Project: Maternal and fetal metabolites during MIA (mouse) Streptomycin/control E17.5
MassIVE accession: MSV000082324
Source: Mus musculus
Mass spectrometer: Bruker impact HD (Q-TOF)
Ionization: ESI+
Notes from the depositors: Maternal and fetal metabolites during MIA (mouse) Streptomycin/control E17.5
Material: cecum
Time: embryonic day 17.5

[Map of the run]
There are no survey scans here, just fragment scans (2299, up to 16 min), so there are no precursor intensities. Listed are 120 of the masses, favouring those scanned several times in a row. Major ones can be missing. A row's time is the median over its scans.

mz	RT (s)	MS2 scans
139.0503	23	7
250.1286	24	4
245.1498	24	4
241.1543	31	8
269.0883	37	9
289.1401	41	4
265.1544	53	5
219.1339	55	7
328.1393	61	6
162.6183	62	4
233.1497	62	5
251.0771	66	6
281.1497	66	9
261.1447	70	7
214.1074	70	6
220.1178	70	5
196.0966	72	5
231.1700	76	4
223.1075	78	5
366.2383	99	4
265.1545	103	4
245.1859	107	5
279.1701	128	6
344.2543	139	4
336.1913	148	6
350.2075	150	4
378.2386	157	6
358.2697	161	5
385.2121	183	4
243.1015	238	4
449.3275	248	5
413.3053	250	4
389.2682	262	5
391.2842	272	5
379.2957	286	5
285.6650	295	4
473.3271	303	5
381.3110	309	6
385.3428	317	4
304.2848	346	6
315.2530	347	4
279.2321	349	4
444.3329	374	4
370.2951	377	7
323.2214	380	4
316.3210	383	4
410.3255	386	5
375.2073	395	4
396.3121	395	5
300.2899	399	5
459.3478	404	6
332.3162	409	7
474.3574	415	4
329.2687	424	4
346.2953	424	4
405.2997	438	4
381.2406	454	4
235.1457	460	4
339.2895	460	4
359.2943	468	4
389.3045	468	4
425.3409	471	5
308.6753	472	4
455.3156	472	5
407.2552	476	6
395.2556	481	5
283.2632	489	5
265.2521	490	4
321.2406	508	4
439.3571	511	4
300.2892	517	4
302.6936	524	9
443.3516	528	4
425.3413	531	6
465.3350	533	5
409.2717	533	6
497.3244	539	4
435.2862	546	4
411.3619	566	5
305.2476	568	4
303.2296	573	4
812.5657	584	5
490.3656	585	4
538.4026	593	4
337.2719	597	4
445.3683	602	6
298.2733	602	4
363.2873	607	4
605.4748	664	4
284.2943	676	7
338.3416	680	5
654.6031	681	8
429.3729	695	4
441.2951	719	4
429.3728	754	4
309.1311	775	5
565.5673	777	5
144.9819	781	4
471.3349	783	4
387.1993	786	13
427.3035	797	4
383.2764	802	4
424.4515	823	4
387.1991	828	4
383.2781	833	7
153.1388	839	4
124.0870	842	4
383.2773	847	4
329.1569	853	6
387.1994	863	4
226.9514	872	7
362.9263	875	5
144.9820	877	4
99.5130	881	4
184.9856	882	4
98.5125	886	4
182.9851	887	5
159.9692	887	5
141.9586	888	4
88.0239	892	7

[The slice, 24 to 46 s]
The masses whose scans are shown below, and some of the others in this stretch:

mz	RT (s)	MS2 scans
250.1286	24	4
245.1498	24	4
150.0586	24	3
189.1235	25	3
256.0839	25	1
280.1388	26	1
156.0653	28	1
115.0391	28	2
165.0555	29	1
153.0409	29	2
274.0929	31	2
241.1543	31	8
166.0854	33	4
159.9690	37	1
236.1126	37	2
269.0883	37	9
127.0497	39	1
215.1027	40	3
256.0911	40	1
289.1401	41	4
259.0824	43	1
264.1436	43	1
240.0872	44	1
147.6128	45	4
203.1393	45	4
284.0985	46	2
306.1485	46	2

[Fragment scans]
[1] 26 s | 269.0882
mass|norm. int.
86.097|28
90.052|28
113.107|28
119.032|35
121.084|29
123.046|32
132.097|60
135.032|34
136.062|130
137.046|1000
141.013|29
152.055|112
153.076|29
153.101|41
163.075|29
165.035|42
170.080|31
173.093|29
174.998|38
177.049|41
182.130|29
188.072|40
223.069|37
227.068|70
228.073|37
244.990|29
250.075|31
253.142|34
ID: Likely formula C10H12N4O5 ([M+H]+, ion C10H13N4O5+). Likely class: Purine nucleosides.
Structure candidates for C10H12N4O5 [M+H]+, most likely first:
Allopurinol riboside, OCC1OC(n2ncc3c(O)ncnc32)C(O)C1O: 0.25
something else: 0.75
Peaks:
227.068 C9H11N2O5+ (loss of CH2N2)
177.049 C5H9N2O5+ (loss of C5H4N2)
152.055 C4H10NO5+
137.046 C5H5N4O+
136.062 C4H10NO4+

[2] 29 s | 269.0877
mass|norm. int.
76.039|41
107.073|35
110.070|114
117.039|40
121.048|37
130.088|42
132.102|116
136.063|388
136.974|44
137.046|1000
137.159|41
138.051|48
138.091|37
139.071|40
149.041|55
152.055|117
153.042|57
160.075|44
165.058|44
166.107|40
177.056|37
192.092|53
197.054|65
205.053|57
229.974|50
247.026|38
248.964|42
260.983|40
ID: Likely formula C10H12N4O5 ([M+H]+, ion C10H13N4O5+).
Structure candidates for C10H12N4O5 [M+H]+, most likely first:
2-(hydroxymethyl)-5-purin-9-yloxyoxolane-3,4-diol, OCC1OC(On2cnc3cncnc32)C(O)C1O: 0.14
Allopurinol riboside, OCC1OC(n2ncc3c(O)ncnc32)C(O)C1O: 0.09
Inosine, O=c1nc[nH]c2c1ncn2C1OC(CO)C(O)C1O: 0.05
something else: 0.72
Peaks:
153.042 C5H5N4O2+
152.055 C4H10NO5+
137.046 C5H5N4O+
76.039 C2H6NO2+

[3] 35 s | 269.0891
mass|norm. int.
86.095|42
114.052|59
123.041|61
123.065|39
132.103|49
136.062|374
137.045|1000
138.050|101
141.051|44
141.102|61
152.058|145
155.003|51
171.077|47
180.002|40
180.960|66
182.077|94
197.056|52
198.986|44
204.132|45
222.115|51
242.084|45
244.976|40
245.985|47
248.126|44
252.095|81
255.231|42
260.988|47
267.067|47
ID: Likely formula C10H12N4O5 ([M+H]+, ion C10H13N4O5+).
Structure candidates for C10H12N4O5 [M+H]+, most likely first:
Allopurinol riboside, OCC1OC(n2ncc3c(O)ncnc32)C(O)C1O: 0.21
something else: 0.79
Peaks:
197.056 C8H9N2O4+ (loss of C2H4N2O)
171.077 C7H11N2O3+ (loss of C3H2N2O2)
141.102 C7H13N2O+
141.051 C2H9N2O5+
137.045 C5H5N4O+
136.062 C4H10NO4+
123.041 C2H7N2O4+

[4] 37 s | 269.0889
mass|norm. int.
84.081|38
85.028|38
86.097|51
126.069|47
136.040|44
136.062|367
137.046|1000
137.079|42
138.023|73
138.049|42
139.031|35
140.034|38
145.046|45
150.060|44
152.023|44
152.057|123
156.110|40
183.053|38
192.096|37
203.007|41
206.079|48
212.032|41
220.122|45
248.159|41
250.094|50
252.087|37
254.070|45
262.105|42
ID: Likely formula C10H12N4O5 ([M+H]+, ion C10H13N4O5+).
Structure candidates for C10H12N4O5 [M+H]+, most likely first:
Allopurinol riboside, OCC1OC(n2ncc3c(O)ncnc32)C(O)C1O: 0.12
something else: 0.88
Peaks:
212.032 C7H6N3O5+ (loss of C3H7N)
137.046 C5H5N4O+
136.062 C4H10NO4+
136.040 C7H6NO2+

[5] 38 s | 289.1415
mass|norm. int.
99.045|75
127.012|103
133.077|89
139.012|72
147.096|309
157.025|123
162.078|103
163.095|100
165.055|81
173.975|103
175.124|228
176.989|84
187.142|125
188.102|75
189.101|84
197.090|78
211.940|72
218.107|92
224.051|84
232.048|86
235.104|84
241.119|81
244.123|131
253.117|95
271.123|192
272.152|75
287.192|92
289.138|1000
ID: Ion formula probably C12H21N2O6+. A better scan would help confirm this.

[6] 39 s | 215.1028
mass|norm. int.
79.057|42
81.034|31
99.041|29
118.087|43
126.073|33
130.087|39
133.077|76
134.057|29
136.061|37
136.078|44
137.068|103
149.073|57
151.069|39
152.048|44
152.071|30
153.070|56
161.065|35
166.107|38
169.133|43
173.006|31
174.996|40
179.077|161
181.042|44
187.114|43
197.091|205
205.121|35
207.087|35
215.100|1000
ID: Neutral losses: H2O to 197.091. Low-mass fragments fit 118.087 C5H12NO2+.

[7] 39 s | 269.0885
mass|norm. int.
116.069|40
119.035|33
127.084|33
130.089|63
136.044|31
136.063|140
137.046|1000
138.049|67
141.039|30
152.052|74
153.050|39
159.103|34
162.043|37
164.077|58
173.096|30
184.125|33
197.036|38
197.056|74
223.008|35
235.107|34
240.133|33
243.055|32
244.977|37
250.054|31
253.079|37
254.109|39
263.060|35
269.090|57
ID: Likely formula C10H12N4O5 ([M+H]+, ion C10H13N4O5+).
Structure candidates for C10H12N4O5 [M+H]+, most likely first:
Allopurinol riboside, OCC1OC(n2ncc3c(O)ncnc32)C(O)C1O: 0.25
something else: 0.75
Peaks:
269.090 precursor
197.056 C8H9N2O4+ (loss of C2H4N2O)
137.046 C5H5N4O+

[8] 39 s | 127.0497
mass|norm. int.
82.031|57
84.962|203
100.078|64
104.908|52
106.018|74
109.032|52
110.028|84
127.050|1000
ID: Ion formula probably C5H7N2O2+. This spectrum alone may not be enough to confirm it.

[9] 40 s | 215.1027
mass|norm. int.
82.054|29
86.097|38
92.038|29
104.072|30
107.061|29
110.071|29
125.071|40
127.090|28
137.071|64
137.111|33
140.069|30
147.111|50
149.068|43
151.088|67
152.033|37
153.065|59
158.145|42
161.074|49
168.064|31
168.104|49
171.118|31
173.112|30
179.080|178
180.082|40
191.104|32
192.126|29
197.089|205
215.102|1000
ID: Low-mass fragments fit 86.097 C5H12N+. Commonly read as 86.097 (leucine or isoleucine immonium), though other structures fit.

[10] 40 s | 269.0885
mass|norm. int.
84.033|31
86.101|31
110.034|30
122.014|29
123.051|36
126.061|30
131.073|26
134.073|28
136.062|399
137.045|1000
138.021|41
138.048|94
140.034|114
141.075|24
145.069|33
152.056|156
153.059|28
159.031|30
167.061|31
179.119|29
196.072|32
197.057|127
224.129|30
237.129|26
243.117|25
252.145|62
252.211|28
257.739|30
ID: Likely Inosine, O=c1nc[nH]c2c1ncn2C1OC(CO)C(O)C1O or a close isomer (C10H12N4O5, [M+H]+).
Structure candidates for C10H12N4O5 [M+H]+, most likely first:
Inosine, O=c1nc[nH]c2c1ncn2C1OC(CO)C(O)C1O: 0.44
Allopurinol riboside, OCC1OC(n2ncc3c(O)ncnc32)C(O)C1O: 0.38
2-(hydroxymethyl)-5-(7H-purin-6-yloxy)oxolane-3,4-diol, OCC1OC(Oc2ncnc3nc[nH]c23)C(O)C1O: 0.03
something else: 0.15
Peaks:
197.057 C8H9N2O4+ (loss of C2H4N2O)
152.056 C4H10NO5+
140.034 C6H6NO3+

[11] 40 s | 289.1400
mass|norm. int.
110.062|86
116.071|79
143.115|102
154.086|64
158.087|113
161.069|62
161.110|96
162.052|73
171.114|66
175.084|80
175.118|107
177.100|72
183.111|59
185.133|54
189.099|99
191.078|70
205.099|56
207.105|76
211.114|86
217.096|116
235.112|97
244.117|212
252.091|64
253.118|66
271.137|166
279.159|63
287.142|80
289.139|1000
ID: Ion formula probably C12H21N2O6+. A better scan would help confirm this.

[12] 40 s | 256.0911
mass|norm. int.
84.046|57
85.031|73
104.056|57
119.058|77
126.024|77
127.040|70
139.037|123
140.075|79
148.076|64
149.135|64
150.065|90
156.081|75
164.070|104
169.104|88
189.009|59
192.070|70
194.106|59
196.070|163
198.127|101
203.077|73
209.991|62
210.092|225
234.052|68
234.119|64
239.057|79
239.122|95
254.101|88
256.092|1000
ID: Neutral losses: C2H4O2 to 196.070. Low-mass fragments fit 156.081 C11H10N+.

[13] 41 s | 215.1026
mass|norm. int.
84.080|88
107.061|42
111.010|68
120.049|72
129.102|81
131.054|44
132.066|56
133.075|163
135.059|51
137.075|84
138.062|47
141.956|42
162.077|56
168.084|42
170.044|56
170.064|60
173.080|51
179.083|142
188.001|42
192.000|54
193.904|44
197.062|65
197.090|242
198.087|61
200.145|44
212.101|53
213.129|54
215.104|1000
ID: Neutral losses: C2H7N to 170.044, C3H2O3 to 129.102. Low-mass fragments fit 132.066 C5H10NO3+, 84.080 C5H10N+. Commonly read as 84.080 (lysine or pipecolate immonium), though other structures fit.

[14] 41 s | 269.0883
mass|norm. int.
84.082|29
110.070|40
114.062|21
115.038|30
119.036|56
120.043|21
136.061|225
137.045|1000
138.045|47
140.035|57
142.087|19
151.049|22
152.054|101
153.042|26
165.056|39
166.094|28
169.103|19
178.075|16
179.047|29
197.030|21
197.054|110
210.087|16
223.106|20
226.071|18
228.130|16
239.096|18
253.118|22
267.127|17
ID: Likely Inosine, O=c1nc[nH]c2c1ncn2C1OC(CO)C(O)C1O (C10H12N4O5, [M+H]+). Likely class: Purine nucleosides.
Structure candidates for C10H12N4O5 [M+H]+, most likely first:
Inosine, O=c1nc[nH]c2c1ncn2C1OC(CO)C(O)C1O: 0.85
something else: 0.15
Peaks:
197.054 C8H9N2O4+ (loss of C2H4N2O)
140.035 C6H6NO3+
137.045 C5H5N4O+
136.061 C4H10NO4+

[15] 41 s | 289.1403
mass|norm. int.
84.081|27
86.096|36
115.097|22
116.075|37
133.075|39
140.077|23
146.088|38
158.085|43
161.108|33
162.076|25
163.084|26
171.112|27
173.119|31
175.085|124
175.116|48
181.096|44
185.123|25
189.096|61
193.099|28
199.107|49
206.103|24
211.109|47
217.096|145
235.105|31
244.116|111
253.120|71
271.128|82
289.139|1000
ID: Ion formula probably C12H21N2O6+.
Structure candidates for C12H20N2O6 [M+H]+, most likely first:
1-[5-(3,4-dihydroxybutyl)pyrazin-2-yl]butane-1,2,3,4-tetrol, OCC(O)CCc1cnc(C(O)C(O)C(O)CO)cn1: 0.07
OCC(O)CCc1cncc(C(O)C(O)C(O)CO)n1 (in silico): 0.05
OCCC(O)Cc1cnc(C(O)C(O)C(O)CO)cn1: 0.04
OCCC(O)Cc1cncc(C(O)C(O)C(O)CO)n1 (in silico): 0.03
something else: 0.81
Peaks:
289.139 precursor
271.128 C12H19N2O5+ (loss of H2O)
253.120 C12H17N2O4+ (loss of 2 H2O)
244.116 C11H18NO5+ (loss of CH3NO)
217.096 C12H13N2O2+
211.109 C10H15N2O3+ (loss of C2H6O3)
206.103 C8H16NO5+ (loss of C4H5NO)
199.107 C9H15N2O3+ (loss of C3H6O3)
193.099 C10H13N2O2+
181.096 C9H13N2O2+
173.119 C9H17O3+
171.112 C8H15N2O2+
162.076 C6H12NO4+
161.108 C10H13N2+
133.075 C8H9N2+
86.096 C5H12N+
84.081 C5H10N+

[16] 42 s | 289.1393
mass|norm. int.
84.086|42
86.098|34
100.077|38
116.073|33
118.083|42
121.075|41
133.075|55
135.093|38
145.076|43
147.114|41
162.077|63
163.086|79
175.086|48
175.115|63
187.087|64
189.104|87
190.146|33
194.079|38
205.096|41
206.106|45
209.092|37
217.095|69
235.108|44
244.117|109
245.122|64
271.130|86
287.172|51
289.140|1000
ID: Ion formula probably C12H21N2O6+.
Peaks:
289.140 precursor
271.130 C12H19N2O5+ (loss of H2O)
244.117 C11H18NO5+ (loss of CH3NO)
235.108 C12H15N2O3+ (loss of 3 H2O)
209.092 C10H13N2O3+
205.096 C11H13N2O2+
189.104 C11H13N2O+
187.087 C11H11N2O+
175.086 C10H11N2O+
163.086 C9H11N2O+
162.077 C6H12NO4+
147.114 C6H15N2O2+
145.076 C9H9N2+
135.093 C8H11N2+
133.075 C8H9N2+
100.077 C5H10NO+

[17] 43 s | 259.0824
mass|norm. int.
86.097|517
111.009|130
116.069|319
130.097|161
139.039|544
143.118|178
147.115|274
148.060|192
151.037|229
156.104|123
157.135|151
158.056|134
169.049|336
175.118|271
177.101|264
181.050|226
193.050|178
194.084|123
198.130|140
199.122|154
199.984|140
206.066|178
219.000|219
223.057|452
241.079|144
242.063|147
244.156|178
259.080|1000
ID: Low-mass fragments fit 116.069 C5H10NO2+.

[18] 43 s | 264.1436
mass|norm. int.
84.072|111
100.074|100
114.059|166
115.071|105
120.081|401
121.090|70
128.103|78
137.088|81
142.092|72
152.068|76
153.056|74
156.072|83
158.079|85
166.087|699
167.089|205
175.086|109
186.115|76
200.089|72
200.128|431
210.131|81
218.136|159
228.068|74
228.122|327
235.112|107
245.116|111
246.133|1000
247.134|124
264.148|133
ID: Ion formula probably C11H22NO6+.
Peaks:
246.133 C11H20NO5+ (loss of H2O)
228.122 C11H18NO4+ (loss of 2 H2O)
200.128 C10H18NO3+ (loss of CH2O2 + H2O)
166.087 C9H12NO2+
120.081 C8H10N+

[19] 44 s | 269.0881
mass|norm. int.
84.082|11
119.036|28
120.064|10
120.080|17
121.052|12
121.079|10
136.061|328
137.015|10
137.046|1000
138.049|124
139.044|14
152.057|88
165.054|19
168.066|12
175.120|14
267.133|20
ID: Likely Inosine, O=c1nc[nH]c2c1ncn2C1OC(CO)C(O)C1O (C10H12N4O5, [M+H]+). Likely class: Purine nucleosides.
Structure candidates for C10H12N4O5 [M+H]+, most likely first:
Inosine, O=c1nc[nH]c2c1ncn2C1OC(CO)C(O)C1O: 0.90
something else: 0.10
Peaks:
137.046 C5H5N4O+
136.061 C4H10NO4+

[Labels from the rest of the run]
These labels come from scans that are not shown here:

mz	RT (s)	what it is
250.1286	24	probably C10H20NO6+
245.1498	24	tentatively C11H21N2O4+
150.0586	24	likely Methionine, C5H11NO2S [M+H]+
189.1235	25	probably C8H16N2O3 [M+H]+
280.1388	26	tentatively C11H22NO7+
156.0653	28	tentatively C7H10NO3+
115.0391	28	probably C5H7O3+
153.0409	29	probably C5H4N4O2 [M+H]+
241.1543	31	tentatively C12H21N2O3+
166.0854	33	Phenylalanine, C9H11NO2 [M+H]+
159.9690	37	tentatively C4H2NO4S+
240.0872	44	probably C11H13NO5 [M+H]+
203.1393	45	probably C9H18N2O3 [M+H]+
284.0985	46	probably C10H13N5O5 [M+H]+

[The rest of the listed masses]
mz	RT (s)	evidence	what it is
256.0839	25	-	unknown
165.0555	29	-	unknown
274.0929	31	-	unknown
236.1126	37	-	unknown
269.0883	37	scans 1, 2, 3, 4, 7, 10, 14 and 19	likely Inosine or an isomer, C10H12N4O5 [M+H]+
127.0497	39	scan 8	tentatively C5H7N2O2+
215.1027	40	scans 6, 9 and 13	unknown
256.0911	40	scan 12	unknown
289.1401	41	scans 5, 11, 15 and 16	tentatively C12H21N2O6+
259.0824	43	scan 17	unknown
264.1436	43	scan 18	tentatively C11H22NO6+
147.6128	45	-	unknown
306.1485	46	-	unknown